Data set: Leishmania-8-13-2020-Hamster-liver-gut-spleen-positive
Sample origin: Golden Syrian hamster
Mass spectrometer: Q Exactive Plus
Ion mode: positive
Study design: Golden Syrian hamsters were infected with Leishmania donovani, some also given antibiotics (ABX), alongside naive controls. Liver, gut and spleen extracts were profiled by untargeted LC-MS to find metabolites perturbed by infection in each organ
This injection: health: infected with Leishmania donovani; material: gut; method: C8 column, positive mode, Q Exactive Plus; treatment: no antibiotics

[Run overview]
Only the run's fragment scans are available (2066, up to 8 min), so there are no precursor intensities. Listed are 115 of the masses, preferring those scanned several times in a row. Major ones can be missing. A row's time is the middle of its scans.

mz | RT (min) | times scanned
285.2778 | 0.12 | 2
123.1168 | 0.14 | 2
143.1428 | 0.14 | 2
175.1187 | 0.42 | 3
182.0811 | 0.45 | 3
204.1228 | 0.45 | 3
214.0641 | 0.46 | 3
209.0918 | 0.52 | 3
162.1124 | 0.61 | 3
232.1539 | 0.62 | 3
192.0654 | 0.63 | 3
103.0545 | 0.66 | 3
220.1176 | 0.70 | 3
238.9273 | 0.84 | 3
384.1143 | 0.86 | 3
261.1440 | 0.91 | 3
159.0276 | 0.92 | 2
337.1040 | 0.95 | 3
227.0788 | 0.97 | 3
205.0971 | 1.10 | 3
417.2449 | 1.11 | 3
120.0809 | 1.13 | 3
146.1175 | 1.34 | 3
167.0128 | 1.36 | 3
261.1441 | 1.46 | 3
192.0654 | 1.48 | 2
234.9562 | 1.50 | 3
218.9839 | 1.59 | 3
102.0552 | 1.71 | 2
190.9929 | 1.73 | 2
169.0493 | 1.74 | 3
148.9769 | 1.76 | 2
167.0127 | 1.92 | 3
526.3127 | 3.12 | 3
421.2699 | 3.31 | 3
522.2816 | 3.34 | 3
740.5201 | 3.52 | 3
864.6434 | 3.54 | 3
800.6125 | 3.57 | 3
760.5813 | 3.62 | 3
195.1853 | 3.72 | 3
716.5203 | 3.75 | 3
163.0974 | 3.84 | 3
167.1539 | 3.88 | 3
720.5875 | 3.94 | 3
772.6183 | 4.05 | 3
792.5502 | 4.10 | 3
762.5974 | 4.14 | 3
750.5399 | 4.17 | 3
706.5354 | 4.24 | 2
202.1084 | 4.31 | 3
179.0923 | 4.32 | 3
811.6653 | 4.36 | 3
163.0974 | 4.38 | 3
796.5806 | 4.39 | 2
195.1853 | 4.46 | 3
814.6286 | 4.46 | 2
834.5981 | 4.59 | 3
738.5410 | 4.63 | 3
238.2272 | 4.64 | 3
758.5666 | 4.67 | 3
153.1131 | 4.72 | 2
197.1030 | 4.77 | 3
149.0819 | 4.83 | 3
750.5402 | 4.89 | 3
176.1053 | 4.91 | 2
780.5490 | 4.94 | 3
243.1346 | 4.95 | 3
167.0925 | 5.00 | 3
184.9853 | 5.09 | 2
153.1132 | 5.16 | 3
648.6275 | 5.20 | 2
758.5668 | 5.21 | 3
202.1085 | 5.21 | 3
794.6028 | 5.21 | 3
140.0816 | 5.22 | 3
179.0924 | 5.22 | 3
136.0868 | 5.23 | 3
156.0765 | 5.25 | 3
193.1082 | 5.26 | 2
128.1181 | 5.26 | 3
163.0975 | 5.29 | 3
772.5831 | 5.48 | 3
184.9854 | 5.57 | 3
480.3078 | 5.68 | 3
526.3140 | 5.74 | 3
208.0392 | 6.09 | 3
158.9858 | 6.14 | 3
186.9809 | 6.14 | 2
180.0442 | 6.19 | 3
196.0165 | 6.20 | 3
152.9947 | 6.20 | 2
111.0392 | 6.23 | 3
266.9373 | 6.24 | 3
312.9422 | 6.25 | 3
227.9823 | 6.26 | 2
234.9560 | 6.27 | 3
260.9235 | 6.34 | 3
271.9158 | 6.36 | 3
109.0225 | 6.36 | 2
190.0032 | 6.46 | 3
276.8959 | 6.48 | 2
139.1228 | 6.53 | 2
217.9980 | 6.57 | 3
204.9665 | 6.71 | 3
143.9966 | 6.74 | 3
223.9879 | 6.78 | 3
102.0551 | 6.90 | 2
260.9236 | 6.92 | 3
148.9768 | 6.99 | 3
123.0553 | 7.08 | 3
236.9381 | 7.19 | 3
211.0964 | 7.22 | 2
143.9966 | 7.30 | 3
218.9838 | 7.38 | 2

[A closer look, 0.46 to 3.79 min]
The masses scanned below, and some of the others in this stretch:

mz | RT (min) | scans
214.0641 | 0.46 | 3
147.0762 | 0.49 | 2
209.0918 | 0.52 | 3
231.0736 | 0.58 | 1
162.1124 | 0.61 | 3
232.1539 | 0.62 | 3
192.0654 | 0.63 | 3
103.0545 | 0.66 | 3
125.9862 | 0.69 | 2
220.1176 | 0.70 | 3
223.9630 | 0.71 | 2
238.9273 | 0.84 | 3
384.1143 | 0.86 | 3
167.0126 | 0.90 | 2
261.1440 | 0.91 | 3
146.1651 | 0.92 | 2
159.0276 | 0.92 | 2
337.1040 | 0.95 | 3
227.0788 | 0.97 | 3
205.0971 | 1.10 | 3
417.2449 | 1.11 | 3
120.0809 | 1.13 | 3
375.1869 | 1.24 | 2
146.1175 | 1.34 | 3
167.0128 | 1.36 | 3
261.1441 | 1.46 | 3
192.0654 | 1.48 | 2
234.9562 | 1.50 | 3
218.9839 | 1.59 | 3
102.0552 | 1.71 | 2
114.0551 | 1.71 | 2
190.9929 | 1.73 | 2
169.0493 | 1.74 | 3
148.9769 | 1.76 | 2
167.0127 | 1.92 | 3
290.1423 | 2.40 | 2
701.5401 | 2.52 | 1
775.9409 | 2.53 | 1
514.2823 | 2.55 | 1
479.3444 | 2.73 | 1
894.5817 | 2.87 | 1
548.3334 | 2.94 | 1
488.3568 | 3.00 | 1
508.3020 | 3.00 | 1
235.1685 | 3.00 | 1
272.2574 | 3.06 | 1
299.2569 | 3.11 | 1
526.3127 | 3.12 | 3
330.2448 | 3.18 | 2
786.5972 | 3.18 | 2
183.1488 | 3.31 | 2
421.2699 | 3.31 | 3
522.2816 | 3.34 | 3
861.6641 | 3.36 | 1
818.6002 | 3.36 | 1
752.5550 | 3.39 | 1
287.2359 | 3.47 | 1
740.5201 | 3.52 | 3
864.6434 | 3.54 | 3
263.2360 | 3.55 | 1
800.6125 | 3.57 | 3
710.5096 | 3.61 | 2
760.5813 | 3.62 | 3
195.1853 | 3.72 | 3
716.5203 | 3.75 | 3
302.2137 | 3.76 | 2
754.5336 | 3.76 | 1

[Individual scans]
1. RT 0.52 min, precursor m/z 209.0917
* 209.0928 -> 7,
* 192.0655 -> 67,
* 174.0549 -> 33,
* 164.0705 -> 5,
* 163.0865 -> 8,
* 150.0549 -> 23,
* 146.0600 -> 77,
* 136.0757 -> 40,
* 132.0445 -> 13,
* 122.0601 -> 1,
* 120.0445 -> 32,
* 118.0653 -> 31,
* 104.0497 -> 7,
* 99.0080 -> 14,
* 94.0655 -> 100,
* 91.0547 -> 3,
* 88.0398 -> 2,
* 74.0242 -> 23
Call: The precursor loses H3N (ammonia) to 192.0655. Level 2: Kynurenine | C10H12N2O3 | [M+H]+ | Nc1ccccc1C(=O)CC(N)C(=O)O. Belongs to Organic oxygen compounds > Organooxygen compounds.

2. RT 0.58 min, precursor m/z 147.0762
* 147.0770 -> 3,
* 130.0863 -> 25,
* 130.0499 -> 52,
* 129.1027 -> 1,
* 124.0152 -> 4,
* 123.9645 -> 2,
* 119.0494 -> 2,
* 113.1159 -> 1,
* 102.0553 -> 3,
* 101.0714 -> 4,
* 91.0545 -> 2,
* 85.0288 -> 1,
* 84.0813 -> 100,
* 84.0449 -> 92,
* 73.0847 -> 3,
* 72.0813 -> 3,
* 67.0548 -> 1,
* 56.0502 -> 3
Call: Mass differences fit NH3 to 130.0499. Assigned product ions: 130.0499 C5H8NO3+, 101.0714 C4H9N2O+, 84.0449 C4H6NO+. Ion formula C5H11N2O3+; adduct and structure open. Confidence 1.00. Likely class: Carboxylic acids and derivatives.

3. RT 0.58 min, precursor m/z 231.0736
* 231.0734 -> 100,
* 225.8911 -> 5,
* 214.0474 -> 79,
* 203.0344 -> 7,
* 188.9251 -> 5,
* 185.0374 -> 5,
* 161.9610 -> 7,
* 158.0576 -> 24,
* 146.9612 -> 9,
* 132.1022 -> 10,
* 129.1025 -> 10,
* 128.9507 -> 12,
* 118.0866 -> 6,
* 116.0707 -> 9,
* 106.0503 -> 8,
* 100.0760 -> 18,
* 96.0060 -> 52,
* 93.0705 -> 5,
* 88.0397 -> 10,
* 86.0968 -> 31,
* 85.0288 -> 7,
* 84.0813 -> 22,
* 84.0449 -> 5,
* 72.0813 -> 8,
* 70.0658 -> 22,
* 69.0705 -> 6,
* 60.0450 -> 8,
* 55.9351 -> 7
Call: Appears at about the same time as scan 1, and together they fit one molecule, C10H12N2O3, as [M+H]+ there and [M+Na]+ here. Mass differences fit NH3 to 214.0474. Fragments: 214.0474 C10H9NNaO3+, 158.0576 C8H9NNaO+, 96.0060 C2H3NNaO2+, 84.0813 C5H10N+. Tentatively Kynurenine, Nc1ccccc1C(=O)CC(N)C(=O)O (C10H12N2O3, [M+Na]+). Confidence 0.67.
Chance of each structure for C10H12N2O3 [M+Na]+:
Kynurenine, Nc1ccccc1C(=O)CC(N)C(=O)O (0.67)
none of these (0.33)

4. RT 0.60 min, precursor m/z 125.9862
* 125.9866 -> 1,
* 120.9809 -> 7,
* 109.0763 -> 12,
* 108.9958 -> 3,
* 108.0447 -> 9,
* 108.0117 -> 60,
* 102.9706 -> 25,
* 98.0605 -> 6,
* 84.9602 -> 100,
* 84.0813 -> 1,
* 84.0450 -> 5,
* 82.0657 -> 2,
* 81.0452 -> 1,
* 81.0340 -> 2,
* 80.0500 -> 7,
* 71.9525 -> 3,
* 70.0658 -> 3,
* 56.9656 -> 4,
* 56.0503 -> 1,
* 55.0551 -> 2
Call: Reads as calcium adduct ion (CaC3H4NO2+). Confidence 0.65.

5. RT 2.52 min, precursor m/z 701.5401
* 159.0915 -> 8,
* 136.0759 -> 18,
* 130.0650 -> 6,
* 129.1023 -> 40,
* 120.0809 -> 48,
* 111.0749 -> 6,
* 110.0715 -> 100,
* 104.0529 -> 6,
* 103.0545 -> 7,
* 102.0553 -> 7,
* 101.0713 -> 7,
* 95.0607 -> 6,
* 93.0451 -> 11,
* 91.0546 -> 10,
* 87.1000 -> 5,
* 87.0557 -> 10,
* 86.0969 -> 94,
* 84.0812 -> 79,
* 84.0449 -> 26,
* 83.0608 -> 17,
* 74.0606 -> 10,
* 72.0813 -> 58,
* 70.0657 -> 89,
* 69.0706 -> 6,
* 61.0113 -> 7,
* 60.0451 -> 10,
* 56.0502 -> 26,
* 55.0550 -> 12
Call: Fragments with one fitting formula: 120.0809 C8H10N+, 86.0969 C5H12N+, 84.0812 C5H10N+, 72.0813 C4H10N+, 70.0657 C4H8N+. Commonly read as 120.0809 (phenylalanine immonium), 86.0969 (leucine or isoleucine immonium), 84.0812 (lysine or pipecolate immonium), though other structures fit. Candidate ion formulas, none certain: C37H73N4O8+, score 0.09. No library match.

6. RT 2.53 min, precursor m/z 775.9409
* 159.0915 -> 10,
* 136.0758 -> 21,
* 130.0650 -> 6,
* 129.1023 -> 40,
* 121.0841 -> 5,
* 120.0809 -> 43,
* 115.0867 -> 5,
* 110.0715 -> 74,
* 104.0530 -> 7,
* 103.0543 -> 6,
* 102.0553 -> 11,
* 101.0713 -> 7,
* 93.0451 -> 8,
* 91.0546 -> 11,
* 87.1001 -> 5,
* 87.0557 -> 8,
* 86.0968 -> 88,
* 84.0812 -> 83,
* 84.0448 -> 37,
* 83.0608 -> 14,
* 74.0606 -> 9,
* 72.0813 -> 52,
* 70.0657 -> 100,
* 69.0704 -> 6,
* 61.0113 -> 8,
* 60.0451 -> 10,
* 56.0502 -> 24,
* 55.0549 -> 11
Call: Fragments with one fitting formula: 120.0809 C8H10N+, 86.0968 C5H12N+, 84.0812 C5H10N+, 72.0813 C4H10N+, 70.0657 C4H8N+. Commonly read as 120.0809 (phenylalanine immonium), 86.0968 (leucine or isoleucine immonium), 84.0812 (lysine or pipecolate immonium), though other structures fit. No formula scored well. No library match.

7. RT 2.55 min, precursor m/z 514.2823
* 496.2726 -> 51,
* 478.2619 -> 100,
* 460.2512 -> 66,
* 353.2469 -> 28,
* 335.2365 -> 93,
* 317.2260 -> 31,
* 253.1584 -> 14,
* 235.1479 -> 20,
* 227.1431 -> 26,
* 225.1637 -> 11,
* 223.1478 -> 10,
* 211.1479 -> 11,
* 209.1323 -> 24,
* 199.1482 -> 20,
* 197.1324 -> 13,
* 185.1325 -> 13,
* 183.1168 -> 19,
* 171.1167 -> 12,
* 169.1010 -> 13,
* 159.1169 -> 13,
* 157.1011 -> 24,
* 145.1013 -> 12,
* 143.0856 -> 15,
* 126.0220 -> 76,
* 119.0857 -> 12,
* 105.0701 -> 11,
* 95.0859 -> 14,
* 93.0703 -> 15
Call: Mass differences fit H2O to 496.2726, 2 H2O to 478.2619, 3 H2O to 460.2512. Assigned ions: 496.2726 C26H42NO6S+, 478.2619 C26H40NO5S+, 460.2512 C26H38NO4S+, 335.2365 C24H31O+, 317.2260 C24H29+, 126.0220 C2H8NO3S+. Tentatively 7-oxo-taurodeoxycholate, CC(CCC(=O)NCCS(=O)(=O)O)C1CCC2C3C(=O)CC4CC(O)CCC4(C)C3CC(O)C12C (C26H43NO7S, [M+H]+). Confidence 0.52. Likely class: Steroids and steroid derivatives.
Chance of each structure for C26H43NO7S [M+H]+:
7-oxo-taurodeoxycholate, CC(CCC(=O)NCCS(=O)(=O)O)C1CCC2C3C(=O)CC4CC(O)CCC4(C)C3CC(O)C12C (0.52)
none of these (0.48)

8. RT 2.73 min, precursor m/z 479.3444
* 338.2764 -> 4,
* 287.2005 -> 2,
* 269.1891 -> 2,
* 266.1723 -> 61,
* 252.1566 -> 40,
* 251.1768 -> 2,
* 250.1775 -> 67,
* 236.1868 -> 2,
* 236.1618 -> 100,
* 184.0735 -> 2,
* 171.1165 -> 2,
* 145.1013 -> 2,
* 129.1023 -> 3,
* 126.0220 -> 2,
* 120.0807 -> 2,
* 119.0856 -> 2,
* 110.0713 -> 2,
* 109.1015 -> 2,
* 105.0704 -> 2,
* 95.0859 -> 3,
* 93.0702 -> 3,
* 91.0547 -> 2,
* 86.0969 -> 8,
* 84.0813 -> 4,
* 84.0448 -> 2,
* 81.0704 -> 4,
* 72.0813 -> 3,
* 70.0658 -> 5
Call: Fragments with one fitting formula: 86.0969 C5H12N+, 70.0658 C4H8N+. No formula scored well. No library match.

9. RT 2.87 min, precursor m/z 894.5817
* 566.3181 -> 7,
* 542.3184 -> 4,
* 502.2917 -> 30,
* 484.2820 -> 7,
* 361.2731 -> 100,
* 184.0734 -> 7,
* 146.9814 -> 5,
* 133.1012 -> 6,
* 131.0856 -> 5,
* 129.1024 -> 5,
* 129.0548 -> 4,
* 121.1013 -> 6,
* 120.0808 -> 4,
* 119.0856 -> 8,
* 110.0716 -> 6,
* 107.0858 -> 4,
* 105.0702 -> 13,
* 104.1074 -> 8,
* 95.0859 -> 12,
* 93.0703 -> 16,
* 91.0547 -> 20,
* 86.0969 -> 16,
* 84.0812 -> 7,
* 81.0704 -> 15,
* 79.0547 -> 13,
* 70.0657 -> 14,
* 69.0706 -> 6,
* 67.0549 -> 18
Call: Tentatively the lipid LPA 18:0 (C21H43O7P, [2M+NH4]+). Another ion of the same compound would help confirm this. Confidence 0.62.

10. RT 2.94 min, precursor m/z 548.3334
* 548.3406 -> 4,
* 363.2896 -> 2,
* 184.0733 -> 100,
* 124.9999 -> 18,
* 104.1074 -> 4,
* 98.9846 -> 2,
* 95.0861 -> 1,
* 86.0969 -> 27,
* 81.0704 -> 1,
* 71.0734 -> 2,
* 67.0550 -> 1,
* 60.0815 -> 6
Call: Ion formula C27H51NO8P+; adduct and structure open. Confidence 0.94.

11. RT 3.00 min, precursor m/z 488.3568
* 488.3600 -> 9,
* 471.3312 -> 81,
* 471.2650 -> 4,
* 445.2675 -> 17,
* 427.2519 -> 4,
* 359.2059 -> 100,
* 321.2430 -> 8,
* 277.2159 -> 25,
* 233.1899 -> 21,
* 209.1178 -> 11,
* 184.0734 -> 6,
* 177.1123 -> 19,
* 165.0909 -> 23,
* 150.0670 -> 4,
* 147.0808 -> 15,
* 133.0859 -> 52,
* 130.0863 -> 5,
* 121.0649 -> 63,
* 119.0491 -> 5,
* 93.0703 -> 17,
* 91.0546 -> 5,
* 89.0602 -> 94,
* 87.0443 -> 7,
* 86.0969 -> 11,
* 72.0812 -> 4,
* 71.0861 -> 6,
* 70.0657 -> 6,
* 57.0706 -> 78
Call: Ion formula C26H50NO7+; adduct and structure open. Confidence 1.00. Likely class: Benzene and substituted derivatives.

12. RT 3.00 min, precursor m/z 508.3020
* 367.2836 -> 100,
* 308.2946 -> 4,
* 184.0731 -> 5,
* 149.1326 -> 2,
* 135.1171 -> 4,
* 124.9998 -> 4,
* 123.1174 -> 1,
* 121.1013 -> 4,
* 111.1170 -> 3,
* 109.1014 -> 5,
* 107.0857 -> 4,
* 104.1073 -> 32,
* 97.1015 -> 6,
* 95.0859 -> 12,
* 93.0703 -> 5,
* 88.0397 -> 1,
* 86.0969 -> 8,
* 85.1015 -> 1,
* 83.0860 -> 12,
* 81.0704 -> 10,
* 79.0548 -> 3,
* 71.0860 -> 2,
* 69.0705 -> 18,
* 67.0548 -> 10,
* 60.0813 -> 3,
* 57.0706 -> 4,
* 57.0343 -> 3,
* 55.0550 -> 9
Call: Fragment formulas: 367.2836 C22H39O4+, 104.1073 C5H14NO+, 95.0859 C7H11+, 83.0860 C6H11+, 81.0704 C6H9+, 69.0705 C5H9+. Ion formula C24H47NO8P+; adduct and structure open. Confidence 0.98.

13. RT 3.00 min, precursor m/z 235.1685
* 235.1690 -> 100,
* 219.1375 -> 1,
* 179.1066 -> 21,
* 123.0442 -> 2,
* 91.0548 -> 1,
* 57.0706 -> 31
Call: Mass differences fit C4H8 to 179.1066. Peaks explained: 179.1066 C11H15O2+, 57.0706 C4H9+. [M+H]+ of C15H22O2, probably 3,5-Ditert-butyl-4-hydroxybenzaldehyde, CC(C)(C)c1cc(C=O)cc(C(C)(C)C)c1O. Confidence 0.88.
Chance of each structure for C15H22O2 [M+H]+:
3,5-Ditert-butyl-4-hydroxybenzaldehyde, CC(C)(C)c1cc(C=O)cc(C(C)(C)C)c1O (0.88)
3,5-Di-tert-butylsalicylaldehyde, CC(C)(C)c1cc(C=O)c(O)c(C(C)(C)C)c1 (0.06)
none of these (0.06)

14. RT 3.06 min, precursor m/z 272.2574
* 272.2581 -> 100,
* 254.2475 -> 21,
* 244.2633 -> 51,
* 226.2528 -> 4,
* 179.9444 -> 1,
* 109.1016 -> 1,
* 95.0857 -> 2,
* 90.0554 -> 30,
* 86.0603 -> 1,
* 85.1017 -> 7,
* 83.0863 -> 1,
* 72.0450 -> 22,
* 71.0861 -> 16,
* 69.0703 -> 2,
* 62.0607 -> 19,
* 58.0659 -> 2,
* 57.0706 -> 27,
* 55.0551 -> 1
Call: Assigned product ions: 244.2633 C15H34NO+, 90.0554 C3H8NO2+, 72.0450 C3H6NO+, 57.0706 C4H9+. C16H34NO2+; most likely C16H33NO2 as [M+H]+. No structure assigned. Confidence 0.88.

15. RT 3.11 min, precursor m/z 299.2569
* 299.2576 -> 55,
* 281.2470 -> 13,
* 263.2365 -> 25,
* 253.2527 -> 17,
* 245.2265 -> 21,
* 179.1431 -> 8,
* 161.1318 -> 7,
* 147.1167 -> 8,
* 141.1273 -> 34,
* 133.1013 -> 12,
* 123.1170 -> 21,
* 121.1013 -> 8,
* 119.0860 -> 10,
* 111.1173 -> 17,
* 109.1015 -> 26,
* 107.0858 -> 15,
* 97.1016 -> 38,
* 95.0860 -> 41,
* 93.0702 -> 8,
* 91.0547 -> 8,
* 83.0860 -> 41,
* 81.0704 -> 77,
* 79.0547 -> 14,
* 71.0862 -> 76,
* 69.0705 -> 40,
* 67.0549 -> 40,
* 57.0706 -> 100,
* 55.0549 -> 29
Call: Fragments: 95.0860 C7H11+, 83.0860 C6H11+, 81.0704 C6H9+, 71.0862 C5H11+, 69.0705 C5H9+, 57.0706 C4H9+. C18H35O3+; most likely C18H34O3 as [M+H]+. No structure assigned. Confidence 0.83. Likely class: Fatty Acyls.
Chance of each structure for C18H34O3 [M+H]+:
9-Oxooctadecanoic acid, CCCCCCCCCC(=O)CCCCCCCC(=O)O (0.46)
10-Oxooctadecanoic acid, CCCCCCCCC(=O)CCCCCCCCC(=O)O (0.05)
FA 18:1+1O, CCCCCCCCC1OC1CCCCCCCC(=O)O (0.04)
none of these (0.45)

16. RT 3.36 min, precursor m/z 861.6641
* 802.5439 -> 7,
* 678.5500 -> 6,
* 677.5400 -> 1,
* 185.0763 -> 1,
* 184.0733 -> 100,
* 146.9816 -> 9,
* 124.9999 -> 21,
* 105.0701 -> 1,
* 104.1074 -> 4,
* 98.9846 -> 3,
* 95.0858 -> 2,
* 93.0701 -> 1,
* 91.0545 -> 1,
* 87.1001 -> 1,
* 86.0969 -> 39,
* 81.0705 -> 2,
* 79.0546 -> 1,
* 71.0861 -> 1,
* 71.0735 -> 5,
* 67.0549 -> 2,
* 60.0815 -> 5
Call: Fragments with one fitting formula: 86.0969 C5H12N+, 60.0815 C3H10N+. No formula scored well. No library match.

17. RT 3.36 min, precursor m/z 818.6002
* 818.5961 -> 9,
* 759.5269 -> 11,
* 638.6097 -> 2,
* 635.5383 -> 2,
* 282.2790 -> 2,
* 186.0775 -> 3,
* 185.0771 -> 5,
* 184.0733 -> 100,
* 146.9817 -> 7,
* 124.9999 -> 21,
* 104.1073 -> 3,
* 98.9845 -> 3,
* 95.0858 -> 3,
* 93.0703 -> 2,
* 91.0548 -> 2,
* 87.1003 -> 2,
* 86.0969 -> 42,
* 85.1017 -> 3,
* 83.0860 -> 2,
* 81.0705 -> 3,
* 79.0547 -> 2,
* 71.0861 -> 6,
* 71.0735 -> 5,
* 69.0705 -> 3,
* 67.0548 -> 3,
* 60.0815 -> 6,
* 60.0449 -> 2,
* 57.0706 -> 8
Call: Fragments: 184.0733 C5H15NO4P+, 124.9999 C2H6O4P+, 86.0969 C5H12N+, 57.0706 C4H9+. C48H85NO7P+; most likely C48H84NO7P as [M+H]+. No structure assigned. Confidence 0.88. Likely class: Glycerophospholipids.

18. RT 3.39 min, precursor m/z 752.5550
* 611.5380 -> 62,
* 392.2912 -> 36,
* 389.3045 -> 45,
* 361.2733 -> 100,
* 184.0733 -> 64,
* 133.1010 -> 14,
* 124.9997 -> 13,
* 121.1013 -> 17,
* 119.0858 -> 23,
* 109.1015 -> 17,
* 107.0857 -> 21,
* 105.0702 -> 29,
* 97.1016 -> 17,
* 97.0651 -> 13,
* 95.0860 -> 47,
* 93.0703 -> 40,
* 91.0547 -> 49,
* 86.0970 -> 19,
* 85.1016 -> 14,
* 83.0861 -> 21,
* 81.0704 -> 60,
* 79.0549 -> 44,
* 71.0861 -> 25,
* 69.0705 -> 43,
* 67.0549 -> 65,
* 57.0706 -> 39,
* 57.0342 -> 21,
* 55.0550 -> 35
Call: Fragment formulas: 611.5380 C41H71O3+, 361.2733 C23H37O3+, 184.0733 C5H15NO4P+, 67.0549 C5H7+. Ion formula C43H79NO7P+; adduct and structure open. Confidence 0.96. Likely class: Glycerophospholipids.

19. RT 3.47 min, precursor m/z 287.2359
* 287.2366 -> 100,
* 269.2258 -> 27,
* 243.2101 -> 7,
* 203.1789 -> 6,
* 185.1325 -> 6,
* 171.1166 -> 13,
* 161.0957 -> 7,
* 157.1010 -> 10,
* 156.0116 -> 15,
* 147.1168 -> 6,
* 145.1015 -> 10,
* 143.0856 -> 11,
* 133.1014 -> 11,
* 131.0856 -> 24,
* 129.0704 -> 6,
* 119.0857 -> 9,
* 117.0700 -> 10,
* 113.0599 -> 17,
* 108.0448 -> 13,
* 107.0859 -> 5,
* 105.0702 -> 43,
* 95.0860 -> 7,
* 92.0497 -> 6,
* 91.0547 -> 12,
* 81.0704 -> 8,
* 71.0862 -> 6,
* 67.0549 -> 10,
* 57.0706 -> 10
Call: Fragments: 269.2258 C20H29+, 171.1166 C13H15+, 143.0856 C11H11+, 131.0856 C10H11+, 105.0702 C8H9+, 91.0547 C7H7+. Ion formula C20H31O+; adduct and structure open. Confidence 1.00.

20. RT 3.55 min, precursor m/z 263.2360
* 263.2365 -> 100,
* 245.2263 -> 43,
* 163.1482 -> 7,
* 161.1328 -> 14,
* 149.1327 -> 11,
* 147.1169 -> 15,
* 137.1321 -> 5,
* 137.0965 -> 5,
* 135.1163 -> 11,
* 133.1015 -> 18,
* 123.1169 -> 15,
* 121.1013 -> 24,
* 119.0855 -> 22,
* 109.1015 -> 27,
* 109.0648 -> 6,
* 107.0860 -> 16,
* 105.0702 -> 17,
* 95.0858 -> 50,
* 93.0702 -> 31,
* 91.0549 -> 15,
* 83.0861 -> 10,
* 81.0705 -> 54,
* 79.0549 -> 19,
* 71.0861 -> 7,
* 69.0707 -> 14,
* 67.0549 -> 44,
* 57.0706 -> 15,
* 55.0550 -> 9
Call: Peaks explained: 95.0858 C7H11+, 81.0705 C6H9+, 67.0549 C5H7+. Ion formula C18H31O+; adduct and structure open. Confidence 1.00. Likely class: Fatty Acyls.

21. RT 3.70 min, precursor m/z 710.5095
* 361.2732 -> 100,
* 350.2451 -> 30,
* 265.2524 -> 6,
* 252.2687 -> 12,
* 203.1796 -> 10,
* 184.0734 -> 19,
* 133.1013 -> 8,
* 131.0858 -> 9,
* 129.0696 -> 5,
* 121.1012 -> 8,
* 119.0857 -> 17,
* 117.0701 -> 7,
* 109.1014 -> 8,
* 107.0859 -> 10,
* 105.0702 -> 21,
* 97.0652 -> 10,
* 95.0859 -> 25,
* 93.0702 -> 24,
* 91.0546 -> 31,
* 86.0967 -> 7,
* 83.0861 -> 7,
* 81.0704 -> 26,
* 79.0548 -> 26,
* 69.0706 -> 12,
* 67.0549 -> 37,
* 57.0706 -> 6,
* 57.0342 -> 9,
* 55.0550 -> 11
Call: Assigned ions: 361.2732 C23H37O3+, 67.0549 C5H7+. Ion formula C40H73NO7P+; adduct and structure open. Confidence 0.96. Likely class: Glycerophospholipids.

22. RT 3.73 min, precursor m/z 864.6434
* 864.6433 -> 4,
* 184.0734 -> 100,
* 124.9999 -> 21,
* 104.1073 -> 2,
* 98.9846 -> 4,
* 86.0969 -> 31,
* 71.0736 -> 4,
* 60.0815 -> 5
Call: Fragments: 184.0734 C5H15NO4P+, 86.0969 C5H12N+. [M+H]+ of PC 42:5, C50H90NO8P (rule-based lipid annotation).

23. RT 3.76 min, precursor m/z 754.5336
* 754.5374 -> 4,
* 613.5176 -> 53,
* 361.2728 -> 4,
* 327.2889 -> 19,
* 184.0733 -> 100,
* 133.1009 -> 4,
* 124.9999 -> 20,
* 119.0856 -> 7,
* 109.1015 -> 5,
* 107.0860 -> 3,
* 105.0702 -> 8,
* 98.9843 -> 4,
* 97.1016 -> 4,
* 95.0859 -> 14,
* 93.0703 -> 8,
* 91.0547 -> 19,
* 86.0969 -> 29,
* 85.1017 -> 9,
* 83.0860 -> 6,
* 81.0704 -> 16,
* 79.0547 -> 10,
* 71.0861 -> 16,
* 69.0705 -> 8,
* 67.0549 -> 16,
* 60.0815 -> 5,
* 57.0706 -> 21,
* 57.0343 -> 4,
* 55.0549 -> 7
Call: Assigned ions: 613.5176 C40H69O4+, 184.0733 C5H15NO4P+. Ion formula C42H77NO8P+; adduct and structure open. Confidence 1.00. Likely class: Glycerophospholipids.

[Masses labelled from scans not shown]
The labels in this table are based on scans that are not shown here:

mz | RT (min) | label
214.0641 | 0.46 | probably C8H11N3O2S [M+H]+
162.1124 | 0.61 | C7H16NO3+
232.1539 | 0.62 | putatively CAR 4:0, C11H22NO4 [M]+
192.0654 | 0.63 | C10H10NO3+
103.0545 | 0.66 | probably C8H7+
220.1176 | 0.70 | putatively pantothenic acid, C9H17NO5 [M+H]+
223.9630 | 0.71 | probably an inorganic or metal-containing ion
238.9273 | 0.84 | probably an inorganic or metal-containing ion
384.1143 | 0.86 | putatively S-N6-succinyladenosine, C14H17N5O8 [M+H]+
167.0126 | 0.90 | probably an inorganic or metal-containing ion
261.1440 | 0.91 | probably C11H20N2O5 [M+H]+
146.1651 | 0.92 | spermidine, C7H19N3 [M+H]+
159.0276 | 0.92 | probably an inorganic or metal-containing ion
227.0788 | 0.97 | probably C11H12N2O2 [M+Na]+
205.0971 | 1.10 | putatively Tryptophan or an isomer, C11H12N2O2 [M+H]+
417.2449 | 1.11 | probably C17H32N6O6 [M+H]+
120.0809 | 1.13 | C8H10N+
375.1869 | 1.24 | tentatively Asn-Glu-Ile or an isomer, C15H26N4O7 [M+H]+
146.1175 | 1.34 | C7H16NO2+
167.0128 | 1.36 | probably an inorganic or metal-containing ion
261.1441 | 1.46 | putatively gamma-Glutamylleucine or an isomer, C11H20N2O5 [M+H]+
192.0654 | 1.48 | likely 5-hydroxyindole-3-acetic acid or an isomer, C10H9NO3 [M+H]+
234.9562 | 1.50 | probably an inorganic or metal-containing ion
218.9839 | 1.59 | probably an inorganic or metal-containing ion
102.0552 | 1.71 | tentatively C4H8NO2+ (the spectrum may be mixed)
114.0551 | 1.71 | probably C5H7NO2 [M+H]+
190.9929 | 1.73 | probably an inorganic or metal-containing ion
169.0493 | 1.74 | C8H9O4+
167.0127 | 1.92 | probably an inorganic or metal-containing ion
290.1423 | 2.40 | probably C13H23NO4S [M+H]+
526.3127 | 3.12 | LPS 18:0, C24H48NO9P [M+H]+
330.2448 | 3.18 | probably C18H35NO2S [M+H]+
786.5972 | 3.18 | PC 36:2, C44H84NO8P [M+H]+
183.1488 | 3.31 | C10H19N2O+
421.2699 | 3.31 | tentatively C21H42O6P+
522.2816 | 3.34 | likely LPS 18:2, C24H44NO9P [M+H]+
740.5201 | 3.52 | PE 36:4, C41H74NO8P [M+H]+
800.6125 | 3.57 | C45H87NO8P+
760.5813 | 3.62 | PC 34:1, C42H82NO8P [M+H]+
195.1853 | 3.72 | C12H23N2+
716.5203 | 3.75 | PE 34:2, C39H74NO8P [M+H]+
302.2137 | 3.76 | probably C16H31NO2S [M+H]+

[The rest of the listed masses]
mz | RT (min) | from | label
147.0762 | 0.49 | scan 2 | C5H11N2O3+
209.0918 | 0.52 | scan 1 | putatively Kynurenine, C10H12N2O3 [M+H]+
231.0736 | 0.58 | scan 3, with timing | probably [M+Na]+ of the molecule that gives 209.0918 (putatively Kynurenine)
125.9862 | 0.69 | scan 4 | probably a calcium adduct ion
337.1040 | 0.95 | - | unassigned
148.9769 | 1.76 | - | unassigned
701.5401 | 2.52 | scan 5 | unassigned
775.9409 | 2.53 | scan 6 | unassigned
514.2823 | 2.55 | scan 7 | tentatively 7-oxo-taurodeoxycholate, C26H43NO7S [M+H]+
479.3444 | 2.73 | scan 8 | unassigned
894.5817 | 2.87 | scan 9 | tentatively LPA 18:0, C21H43O7P [2M+NH4]+
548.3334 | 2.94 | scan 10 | C27H51NO8P+
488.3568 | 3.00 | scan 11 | C26H50NO7+, in a PEG-type series, so probably a contaminant
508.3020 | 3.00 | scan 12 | C24H47NO8P+
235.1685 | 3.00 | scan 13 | likely 3,5-Ditert-butyl-4-hydroxybenzaldehyde, C15H22O2 [M+H]+, usually a lab contaminant
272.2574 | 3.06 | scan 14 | probably C16H33NO2 [M+H]+
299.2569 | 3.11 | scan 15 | probably C18H34O3 [M+H]+
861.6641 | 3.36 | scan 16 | unassigned
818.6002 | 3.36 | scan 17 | probably C48H84NO7P [M+H]+
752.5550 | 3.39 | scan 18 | C43H79NO7P+
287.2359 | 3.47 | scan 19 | C20H31O+
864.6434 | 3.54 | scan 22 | PC 42:5, C50H90NO8P [M+H]+
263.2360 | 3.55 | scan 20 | C18H31O+
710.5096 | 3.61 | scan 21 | C40H73NO7P+
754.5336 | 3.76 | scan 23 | C42H77NO8P+

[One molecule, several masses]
- At 0.52 min, 2 masses probably come from one molecule, putatively Kynurenine (C10H12N2O3): 209.0918 [M+H]+ and 231.0736 [M+Na]+.